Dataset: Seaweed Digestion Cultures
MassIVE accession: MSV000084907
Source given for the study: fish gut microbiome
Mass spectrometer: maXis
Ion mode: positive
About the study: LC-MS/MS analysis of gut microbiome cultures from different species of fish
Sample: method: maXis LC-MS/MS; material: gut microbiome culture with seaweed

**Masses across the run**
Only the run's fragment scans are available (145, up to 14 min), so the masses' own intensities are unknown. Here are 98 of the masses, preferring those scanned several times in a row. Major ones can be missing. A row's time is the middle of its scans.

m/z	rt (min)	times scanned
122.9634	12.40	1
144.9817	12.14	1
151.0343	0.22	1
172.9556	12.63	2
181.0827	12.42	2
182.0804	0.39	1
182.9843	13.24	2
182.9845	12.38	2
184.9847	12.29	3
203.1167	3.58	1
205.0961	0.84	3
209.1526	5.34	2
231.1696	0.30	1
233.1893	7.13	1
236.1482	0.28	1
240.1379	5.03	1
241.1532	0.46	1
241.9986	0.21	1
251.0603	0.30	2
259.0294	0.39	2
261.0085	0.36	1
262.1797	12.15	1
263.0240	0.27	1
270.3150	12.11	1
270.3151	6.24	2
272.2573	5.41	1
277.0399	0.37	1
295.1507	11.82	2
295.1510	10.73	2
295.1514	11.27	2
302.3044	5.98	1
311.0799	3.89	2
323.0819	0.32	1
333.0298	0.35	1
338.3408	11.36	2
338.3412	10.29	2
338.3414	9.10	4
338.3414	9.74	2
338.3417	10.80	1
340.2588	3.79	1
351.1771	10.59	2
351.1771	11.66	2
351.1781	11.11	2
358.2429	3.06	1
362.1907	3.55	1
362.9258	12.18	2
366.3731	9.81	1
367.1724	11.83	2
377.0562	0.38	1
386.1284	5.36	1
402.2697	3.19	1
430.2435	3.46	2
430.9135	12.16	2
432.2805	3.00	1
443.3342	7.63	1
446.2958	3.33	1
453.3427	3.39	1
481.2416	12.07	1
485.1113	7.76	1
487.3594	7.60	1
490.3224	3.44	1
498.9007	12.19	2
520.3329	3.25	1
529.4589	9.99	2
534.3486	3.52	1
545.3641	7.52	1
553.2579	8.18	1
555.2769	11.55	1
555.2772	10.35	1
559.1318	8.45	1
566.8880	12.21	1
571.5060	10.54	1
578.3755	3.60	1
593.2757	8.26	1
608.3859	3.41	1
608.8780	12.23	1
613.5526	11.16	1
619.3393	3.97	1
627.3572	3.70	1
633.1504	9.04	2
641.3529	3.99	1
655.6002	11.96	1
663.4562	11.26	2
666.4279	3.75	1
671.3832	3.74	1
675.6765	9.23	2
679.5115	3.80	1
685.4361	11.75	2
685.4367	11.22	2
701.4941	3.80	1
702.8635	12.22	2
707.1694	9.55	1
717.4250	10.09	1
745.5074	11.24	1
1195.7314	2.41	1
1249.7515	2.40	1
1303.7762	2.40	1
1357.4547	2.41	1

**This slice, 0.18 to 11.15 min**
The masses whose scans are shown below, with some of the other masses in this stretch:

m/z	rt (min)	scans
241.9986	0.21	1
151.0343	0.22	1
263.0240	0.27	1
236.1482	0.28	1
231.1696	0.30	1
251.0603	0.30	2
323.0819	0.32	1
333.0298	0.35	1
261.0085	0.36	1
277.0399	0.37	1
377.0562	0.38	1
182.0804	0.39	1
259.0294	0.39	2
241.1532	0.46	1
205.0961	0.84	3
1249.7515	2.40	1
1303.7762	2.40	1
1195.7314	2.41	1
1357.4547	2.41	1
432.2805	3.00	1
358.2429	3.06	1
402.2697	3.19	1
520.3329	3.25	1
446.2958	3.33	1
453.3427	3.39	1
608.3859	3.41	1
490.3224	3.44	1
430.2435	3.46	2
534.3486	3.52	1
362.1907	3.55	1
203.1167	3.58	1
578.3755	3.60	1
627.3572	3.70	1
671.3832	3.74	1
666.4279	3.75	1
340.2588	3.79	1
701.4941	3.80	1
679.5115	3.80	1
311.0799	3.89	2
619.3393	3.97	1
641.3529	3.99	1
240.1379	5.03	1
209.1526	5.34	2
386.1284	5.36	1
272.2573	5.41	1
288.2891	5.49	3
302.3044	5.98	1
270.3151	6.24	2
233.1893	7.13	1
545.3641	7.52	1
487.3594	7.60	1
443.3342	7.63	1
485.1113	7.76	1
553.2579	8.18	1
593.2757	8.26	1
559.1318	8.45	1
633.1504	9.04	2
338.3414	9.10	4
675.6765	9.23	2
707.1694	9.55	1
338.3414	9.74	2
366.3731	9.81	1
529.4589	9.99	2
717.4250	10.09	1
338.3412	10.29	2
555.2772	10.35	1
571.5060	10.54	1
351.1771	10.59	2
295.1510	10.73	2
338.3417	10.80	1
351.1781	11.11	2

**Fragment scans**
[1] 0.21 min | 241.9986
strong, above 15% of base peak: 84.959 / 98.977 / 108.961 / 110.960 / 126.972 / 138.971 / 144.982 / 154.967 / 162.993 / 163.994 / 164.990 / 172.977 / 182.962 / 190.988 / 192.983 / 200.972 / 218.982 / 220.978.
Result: Likely inorganic or metal-containing ion. Confidence 0.80.

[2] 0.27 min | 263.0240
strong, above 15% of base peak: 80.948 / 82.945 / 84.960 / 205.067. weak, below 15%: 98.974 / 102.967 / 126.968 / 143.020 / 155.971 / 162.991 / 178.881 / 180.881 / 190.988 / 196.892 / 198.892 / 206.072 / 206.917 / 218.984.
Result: Likely inorganic or metal-containing ion. Confidence 0.80.

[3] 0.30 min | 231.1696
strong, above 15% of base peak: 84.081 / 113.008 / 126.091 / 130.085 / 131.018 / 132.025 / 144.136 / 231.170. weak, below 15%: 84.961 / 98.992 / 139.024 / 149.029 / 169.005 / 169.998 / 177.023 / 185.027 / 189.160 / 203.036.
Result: Neutral losses: C2H2O to 189.160. Low-mass fragments fit 84.081 C5H10N+. Possible markers: 84.081 (lysine or pipecolate immonium). No formula scored well. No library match.

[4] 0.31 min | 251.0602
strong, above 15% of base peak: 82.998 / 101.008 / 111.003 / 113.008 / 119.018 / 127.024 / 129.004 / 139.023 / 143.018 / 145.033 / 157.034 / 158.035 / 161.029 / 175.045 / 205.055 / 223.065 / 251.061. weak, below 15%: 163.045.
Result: Neutral losses: CO to 223.065, CH2O2 to 205.055, C5H8O4 to 119.018. No formula scored well. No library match.

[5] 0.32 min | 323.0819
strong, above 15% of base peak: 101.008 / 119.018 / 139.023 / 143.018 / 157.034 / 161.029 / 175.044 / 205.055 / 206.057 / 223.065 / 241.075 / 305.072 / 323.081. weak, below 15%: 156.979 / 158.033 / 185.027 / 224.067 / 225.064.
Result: Neutral losses: H2O to 305.072, C6H10O5 to 161.029, C6H12O6 to 143.018. No formula scored well. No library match.

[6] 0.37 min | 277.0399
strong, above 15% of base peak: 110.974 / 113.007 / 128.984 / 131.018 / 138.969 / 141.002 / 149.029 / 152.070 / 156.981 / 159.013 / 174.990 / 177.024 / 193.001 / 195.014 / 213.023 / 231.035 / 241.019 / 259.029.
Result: Neutral losses: H2O to 259.029, 2 H2O to 241.019, CH2O2 to 231.035, CH2O2 + H2O to 213.023. No formula scored well. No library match.

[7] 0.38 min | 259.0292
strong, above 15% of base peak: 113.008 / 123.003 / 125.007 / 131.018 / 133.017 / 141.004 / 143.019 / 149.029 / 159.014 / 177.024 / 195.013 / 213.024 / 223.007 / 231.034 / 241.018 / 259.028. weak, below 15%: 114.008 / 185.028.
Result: Neutral losses: H2O to 241.018, CO to 231.034, CH2O2 to 213.024, CH2O2 + H2O to 195.013. No formula scored well. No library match.

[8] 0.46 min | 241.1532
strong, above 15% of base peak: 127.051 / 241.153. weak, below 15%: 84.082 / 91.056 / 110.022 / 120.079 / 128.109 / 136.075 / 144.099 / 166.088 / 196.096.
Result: Neutral losses: C2H7N to 196.096. Ion formula probably C12H21N2O3+. A better scan would help confirm this. Confidence 0.66.

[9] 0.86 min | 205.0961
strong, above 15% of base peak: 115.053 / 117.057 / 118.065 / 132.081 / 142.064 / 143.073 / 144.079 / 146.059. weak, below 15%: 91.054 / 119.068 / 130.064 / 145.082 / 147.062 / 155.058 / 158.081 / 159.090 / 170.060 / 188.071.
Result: [M+H]+, C11H12N2O2, NC(Cc1c[nH]c2ccccc12)C(=O)O, Tryptophan [level 2]

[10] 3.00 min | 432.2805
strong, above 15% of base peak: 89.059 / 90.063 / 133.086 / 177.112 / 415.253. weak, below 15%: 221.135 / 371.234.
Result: Neutral losses: NH3 to 415.253. Likely Nonaethylene glycol, OCCOCCOCCOCCOCCOCCOCCOCCOCCO (C18H38O10, [M+NH4]+). Confidence 0.87.
Possible structures for C18H38O10 [M+NH4]+ (probability): Nonaethylene glycol, OCCOCCOCCOCCOCCOCCOCCOCCOCCO (0.87); not listed (0.13)

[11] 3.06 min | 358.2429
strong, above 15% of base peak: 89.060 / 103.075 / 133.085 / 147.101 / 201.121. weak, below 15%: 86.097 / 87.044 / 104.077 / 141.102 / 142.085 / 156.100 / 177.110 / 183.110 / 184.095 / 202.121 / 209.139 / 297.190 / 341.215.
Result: Likely COCCOCCOCCOCCOCCOCCOCCO (C15H32O8, [M+NH4]+). Confidence 0.73.
Possible structures for C15H32O8 [M+NH4]+ (probability): COCCOCCOCCOCCOCCOCCOCCO (0.73); not listed (0.27)

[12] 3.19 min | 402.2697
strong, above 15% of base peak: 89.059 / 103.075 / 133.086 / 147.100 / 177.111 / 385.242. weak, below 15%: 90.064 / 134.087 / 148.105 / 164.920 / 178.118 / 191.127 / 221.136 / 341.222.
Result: Neutral losses: NH3 to 385.242. Peaks explained: 177.111 C8H17O4+, 133.086 C6H13O3+, 103.075 C5H11O2+, 89.059 C4H9O2+. Likely COCCOCCOCCOCCOCCOCCOCCOCCO (C17H36O9, [M+NH4]+). Confidence 0.77.
Possible structures for C17H36O9 [M+NH4]+ (probability): COCCOCCOCCOCCOCCOCCOCCOCCO (0.77); not listed (0.23)

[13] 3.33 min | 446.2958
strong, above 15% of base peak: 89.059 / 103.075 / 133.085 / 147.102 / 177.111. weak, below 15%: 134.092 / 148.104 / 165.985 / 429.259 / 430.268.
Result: Likely nonaethylene glycol monomethyl ether, COCCOCCOCCOCCOCCOCCOCCOCCOCCO (C19H40O10, [M+NH4]+). Confidence 0.72.
Possible structures for C19H40O10 [M+NH4]+ (probability): nonaethylene glycol monomethyl ether, COCCOCCOCCOCCOCCOCCOCCOCCOCCO (0.72); not listed (0.28)

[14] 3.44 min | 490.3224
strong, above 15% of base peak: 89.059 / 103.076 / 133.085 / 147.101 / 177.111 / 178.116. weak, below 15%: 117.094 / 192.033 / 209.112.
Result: Likely COCCOCCOCCOCCOCCOCCOCCOCCOCCOCCO (C21H44O11, [M+NH4]+). Confidence 0.74.
Possible structures for C21H44O11 [M+NH4]+ (probability): COCCOCCOCCOCCOCCOCCOCCOCCOCCOCCO (0.74); not listed (0.26)

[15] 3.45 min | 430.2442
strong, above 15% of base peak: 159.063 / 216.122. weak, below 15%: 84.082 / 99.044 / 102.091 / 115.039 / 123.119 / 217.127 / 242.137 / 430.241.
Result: Fragments: 242.137 C12H20NO4+, 216.122 C10H18NO4+, 115.039 C5H7O3+, 99.044 C5H7O2+. Likely COC(=O)CCC(=O)OCCN1C(C)(C)CC(OC(=O)CCC(=O)OC)CC1(C)C (C21H35NO8, [M+H]+). Confidence 0.78.
Possible structures for C21H35NO8 [M+H]+ (probability): COC(=O)CCC(=O)OCCN1C(C)(C)CC(OC(=O)CCC(=O)OC)CC1(C)C (0.78); not listed (0.22)

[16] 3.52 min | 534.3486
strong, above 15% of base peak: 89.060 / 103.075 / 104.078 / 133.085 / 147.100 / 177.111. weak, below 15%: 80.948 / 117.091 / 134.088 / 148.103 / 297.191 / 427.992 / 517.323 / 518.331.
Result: Likely COCCOCCOCCOCCOCCOCCOCCOCCOCCOCCOCCO (C23H48O12, [M+NH4]+). Confidence 0.76.
Possible structures for C23H48O12 [M+NH4]+ (probability): COCCOCCOCCOCCOCCOCCOCCOCCOCCOCCOCCO (0.76); not listed (0.24)

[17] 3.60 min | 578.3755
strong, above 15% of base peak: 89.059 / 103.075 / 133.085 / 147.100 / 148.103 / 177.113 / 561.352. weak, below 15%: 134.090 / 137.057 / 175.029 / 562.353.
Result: Neutral losses: NH3 to 561.352. Low-mass fragments fit 89.059 C4H9O2+. Possible markers: 89.059 (polyethylene glycol unit). No formula scored well. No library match.

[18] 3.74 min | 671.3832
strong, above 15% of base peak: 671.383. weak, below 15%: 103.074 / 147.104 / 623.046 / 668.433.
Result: Composition C29H60NaO15+; not identified further. Another ion of the same compound would help confirm this.

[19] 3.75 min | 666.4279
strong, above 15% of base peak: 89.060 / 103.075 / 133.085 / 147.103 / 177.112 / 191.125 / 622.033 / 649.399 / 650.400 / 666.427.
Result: Neutral losses: NH3 to 649.399. Tentatively COCCOCCOCCOCCOCCOCCOCCOCCOCCOCCOCCOCCOCCOCCO (C29H60O15, [M+NH4]+). Confidence 0.69. Likely class: Organooxygen compounds.
Possible structures for C29H60O15 [M+NH4]+ (probability): COCCOCCOCCOCCOCCOCCOCCOCCOCCOCCOCCOCCOCCOCCO (0.69); not listed (0.31)

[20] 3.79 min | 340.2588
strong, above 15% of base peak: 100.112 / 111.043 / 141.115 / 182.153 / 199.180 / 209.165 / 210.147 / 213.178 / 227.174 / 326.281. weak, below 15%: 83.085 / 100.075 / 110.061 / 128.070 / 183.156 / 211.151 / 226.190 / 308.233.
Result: Ion formula probably C18H34N3O3+. Confidence 0.61.
Possible structures for C18H33N3O3 [M+H]+ (probability): O=C1CCCCCNC(=O)CCCCC(=O)NCCCCCCN1 (in silico) (0.23); not listed (0.77)

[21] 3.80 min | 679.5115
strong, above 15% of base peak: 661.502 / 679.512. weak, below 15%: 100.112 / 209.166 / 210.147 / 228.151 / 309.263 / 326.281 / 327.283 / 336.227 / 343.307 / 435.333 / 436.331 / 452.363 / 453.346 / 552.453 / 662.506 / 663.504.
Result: Neutral losses: H2O to 661.502. Assigned product ions: 661.502 C36H65N6O5+, 326.281 C18H36N3O2+, 210.147 C7H20N3O4+, 209.166 C12H21N2O+. Tentatively O=C1CCCCC(=O)NCCCCCCNC(=O)CCCCC(=O)NCCCCCCNC(=O)CCCCC(=O)NCCCCCCN1 (C36H66N6O6, [M+H]+). Confidence 0.53.
Possible structures for C36H66N6O6 [M+H]+ (probability): O=C1CCCCC(=O)NCCCCCCNC(=O)CCCCC(=O)NCCCCCCNC(=O)CCCCC(=O)NCCCCCCN1 (0.53); O=C1CCCCCNC(=O)CCCCCNC(=O)CCCCCNC(=O)CCCCCNC(=O)CCCCCNC(=O)CCCCCN1 (0.07); not listed (0.40)

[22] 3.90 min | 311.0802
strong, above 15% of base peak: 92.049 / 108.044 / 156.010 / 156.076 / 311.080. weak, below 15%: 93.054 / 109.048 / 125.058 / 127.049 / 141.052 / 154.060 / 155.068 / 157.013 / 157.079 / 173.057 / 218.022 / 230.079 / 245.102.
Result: Likely Sulfadimethoxine, COc1cc(NS(=O)(=O)c2ccc(N)cc2)nc(OC)n1 (C12H14N4O4S, [M+H]+). Confidence 0.79.
Possible structures for C12H14N4O4S [M+H]+ (probability): Sulfadimethoxine, COc1cc(NS(=O)(=O)c2ccc(N)cc2)nc(OC)n1 (0.79); sulphamoprine, COc1cc(OC)nc(NS(=O)(=O)c2ccc(N)cc2)n1 (0.09); Sulfadoxine, COc1ncnc(NS(=O)(=O)c2ccc(N)cc2)c1OC (0.05); not listed (0.07)

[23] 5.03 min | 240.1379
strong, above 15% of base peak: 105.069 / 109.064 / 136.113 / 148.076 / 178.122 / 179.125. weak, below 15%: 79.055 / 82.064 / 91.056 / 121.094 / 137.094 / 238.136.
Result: Likely formula C16H17NO ([M+H]+, ion C16H18NO+).

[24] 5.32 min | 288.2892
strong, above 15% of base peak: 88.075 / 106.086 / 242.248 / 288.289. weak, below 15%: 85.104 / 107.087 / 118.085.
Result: Composition C17H38NO2+; not identified further. Confidence 0.98.

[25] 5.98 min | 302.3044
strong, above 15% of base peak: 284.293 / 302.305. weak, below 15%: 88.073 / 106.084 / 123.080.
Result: Neutral losses: H2O to 284.293. Composition C18H40NO2+; not identified further. A better scan would help confirm this.

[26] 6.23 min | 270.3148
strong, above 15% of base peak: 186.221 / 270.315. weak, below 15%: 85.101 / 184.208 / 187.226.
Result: Composition C18H40N+; not identified further. Confidence 1.00. Likely class: Organonitrogen compounds.

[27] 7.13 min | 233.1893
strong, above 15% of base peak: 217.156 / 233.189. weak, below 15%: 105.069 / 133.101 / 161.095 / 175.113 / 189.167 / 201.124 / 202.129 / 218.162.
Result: Composition C16H25O+; not identified further. A better scan would help confirm this.

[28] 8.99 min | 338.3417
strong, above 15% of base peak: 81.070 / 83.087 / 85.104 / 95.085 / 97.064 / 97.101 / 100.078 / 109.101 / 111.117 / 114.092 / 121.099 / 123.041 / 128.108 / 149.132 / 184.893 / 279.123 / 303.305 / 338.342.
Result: Fragment formulas: 97.101 C7H13+, 97.064 C6H9O+, 83.087 C6H11+, 81.070 C6H9+. Composition C22H44NO+; not identified further. Confidence 0.97.

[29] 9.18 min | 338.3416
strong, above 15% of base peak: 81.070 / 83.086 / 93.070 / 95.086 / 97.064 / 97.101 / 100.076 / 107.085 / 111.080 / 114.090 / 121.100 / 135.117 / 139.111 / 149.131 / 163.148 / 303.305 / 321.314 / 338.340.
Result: Composition C22H44NO+; not identified further. Confidence 1.00.

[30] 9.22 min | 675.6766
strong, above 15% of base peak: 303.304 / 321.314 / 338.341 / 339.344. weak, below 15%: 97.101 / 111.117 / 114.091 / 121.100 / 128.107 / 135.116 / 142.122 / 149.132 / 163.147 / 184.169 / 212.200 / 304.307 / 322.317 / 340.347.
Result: Composition C44H87N2O2+; not identified further. Confidence 0.99.

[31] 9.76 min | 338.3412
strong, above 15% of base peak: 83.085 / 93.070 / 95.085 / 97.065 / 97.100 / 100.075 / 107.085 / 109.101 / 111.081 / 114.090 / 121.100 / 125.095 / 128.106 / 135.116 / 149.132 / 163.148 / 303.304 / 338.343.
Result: Neutral losses: H2O + NH3 to 303.304. Likely formula C22H43NO ([M+H]+, ion C22H44NO+). Confidence 0.96.

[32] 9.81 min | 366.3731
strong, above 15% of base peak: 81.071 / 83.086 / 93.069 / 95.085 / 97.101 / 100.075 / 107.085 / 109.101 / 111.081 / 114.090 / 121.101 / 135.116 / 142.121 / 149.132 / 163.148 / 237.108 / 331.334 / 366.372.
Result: Neutral losses: H2O + NH3 to 331.334. Fragments: 135.116 C10H15+, 97.101 C7H13+, 95.085 C7H11+, 83.086 C6H11+. A weak lead: FA 24:1 amide, C24H47NO, [M+H]+. Confidence 0.52.

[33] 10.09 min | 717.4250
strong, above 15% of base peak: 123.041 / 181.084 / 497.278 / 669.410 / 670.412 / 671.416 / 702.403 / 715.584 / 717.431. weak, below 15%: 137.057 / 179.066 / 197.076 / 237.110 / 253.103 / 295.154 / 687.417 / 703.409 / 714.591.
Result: Neutral losses: CH2O to 687.417, CH2O2 to 671.416. No formula scored well. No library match.

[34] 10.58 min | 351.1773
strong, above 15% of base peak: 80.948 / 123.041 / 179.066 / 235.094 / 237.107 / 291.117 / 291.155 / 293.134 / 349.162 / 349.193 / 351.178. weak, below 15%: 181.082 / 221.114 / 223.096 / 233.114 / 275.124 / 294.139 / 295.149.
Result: Neutral losses: C2H4O2 to 291.155. Likely formula C17H28O6 ([M+Na]+, ion C17H28NaO6+). Confidence 0.81.

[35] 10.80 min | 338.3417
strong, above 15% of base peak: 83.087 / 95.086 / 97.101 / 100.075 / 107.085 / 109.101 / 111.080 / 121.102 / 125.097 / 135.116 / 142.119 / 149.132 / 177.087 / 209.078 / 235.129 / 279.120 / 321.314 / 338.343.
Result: Neutral losses: NH3 to 321.314. A weak lead: FA 22:1 amide, C22H43NO, [M+H]+. Confidence 0.56.

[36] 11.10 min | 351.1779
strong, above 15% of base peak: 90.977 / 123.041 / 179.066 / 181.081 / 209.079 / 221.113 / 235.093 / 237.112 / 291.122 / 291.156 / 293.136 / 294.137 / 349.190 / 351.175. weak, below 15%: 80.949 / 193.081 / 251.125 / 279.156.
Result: Neutral losses: C2H4O2 to 291.156. Fragment formulas: 293.136 C14H22NaO5+, 235.093 C11H16NaO4+. Likely formula C17H28O6 ([M+Na]+, ion C17H28NaO6+). Confidence 0.81.

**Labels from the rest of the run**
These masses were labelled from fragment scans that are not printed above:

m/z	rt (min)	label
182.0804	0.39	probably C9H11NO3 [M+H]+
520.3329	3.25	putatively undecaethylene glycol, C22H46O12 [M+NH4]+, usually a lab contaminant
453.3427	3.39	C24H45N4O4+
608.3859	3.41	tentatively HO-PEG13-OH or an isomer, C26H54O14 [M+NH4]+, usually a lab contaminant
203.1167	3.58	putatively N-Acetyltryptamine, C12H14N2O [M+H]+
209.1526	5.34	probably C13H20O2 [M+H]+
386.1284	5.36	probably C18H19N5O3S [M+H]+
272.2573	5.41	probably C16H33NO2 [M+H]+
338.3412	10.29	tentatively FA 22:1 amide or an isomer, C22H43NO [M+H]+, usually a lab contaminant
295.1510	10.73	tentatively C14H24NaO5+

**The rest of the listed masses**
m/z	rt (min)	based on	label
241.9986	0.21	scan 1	probably an inorganic or metal-containing ion
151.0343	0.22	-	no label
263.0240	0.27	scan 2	probably an inorganic or metal-containing ion
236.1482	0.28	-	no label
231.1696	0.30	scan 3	no label
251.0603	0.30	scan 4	no label
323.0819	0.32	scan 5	no label
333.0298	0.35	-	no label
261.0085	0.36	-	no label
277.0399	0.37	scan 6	no label
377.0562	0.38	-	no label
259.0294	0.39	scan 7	no label
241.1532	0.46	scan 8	tentatively C12H21N2O3+
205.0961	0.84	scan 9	putatively Tryptophan, C11H12N2O2 [M+H]+
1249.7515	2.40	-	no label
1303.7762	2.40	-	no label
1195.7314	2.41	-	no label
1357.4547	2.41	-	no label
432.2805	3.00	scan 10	likely Nonaethylene glycol, C18H38O10 [M+NH4]+, usually a lab contaminant
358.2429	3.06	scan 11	likely COCCOCCOCCOCCOCCOCCOCCO, C15H32O8 [M+NH4]+, usually a lab contaminant
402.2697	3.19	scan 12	likely COCCOCCOCCOCCOCCOCCOCCOCCO, C17H36O9 [M+NH4]+, usually a lab contaminant
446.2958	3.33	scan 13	likely nonaethylene glycol monomethyl ether, C19H40O10 [M+NH4]+, usually a lab contaminant
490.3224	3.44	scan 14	likely COCCOCCOCCOCCOCCOCCOCCOCCOCCOCCO, C21H44O11 [M+NH4]+, usually a lab contaminant
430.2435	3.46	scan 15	likely COC(=O)CCC(=O)OCCN1C(C)(C)CC(OC(=O)CCC(=O)OC)CC1(C)C, C21H35NO8 [M+H]+, usually a lab contaminant
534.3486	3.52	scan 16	likely COCCOCCOCCOCCOCCOCCOCCOCCOCCOCCOCCO, C23H48O12 [M+NH4]+, usually a lab contaminant
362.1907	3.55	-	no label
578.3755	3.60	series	likely an ethoxylated polymer, one of a series with steps of C2H4O
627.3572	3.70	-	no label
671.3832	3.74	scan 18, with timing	probably [M+Na]+ of the molecule that gives 666.4279 (tentatively COCCOCCOCCOCCOCCOCCOCCOCCOCCOCCOCCOCCOCCOCCO), usually a lab contaminant
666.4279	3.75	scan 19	tentatively COCCOCCOCCOCCOCCOCCOCCOCCOCCOCCOCCOCCOCCOCCO, C29H60O15 [M+NH4]+, usually a lab contaminant
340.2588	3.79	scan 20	tentatively C18H34N3O3+
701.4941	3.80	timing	probably [M+Na]+ of the molecule that gives 679.5115 (C36H66N6O6), usually a lab contaminant
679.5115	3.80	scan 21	tentatively O=C1CCCCC(=O)NCCCCCCNC(=O)CCCCC(=O)NCCCCCCNC(=O)CCCCC(=O)NCCCCCCN1, C36H66N6O6 [M+H]+, usually a lab contaminant
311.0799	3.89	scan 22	likely Sulfadimethoxine, C12H14N4O4S [M+H]+, often an added standard
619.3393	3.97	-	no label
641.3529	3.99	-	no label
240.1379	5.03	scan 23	probably C16H17NO [M+H]+
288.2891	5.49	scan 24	C17H38NO2+
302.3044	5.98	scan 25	probably C18H40NO2+
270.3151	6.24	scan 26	C18H40N+
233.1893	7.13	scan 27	probably C16H25O+
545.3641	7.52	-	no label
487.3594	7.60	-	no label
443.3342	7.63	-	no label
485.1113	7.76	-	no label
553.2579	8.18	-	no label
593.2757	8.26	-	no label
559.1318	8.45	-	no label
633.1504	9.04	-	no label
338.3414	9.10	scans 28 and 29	C22H44NO+
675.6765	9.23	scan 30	C44H87N2O2+
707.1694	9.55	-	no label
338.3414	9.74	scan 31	probably C22H43NO [M+H]+
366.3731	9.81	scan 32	tentatively FA 24:1 amide, C24H47NO [M+H]+, usually a lab contaminant
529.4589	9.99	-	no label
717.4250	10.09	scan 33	no label
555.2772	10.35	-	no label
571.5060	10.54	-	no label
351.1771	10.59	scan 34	probably C17H28O6 [M+Na]+
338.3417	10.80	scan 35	tentatively FA 22:1 amide, C22H43NO [M+H]+, usually a lab contaminant
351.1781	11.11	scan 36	probably C17H28O6 [M+Na]+

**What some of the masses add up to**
- At 3.75 min, 2 masses probably come from one molecule, tentatively COCCOCCOCCOCCOCCOCCOCCOCCOCCOCCOCCOCCOCCOCCO (C29H60O15), usually a lab contaminant: 666.4279 [M+NH4]+ and 671.3832 [M+Na]+.
- At 3.80 min, 2 masses probably come from one molecule, tentatively O=C1CCCCC(=O)NCCCCCCNC(=O)CCCCC(=O)NCCCCCCNC(=O)CCCCC(=O)NCCCCCCN1 (C36H66N6O6), usually a lab contaminant: 679.5115 [M+H]+ and 701.4941 [M+Na]+.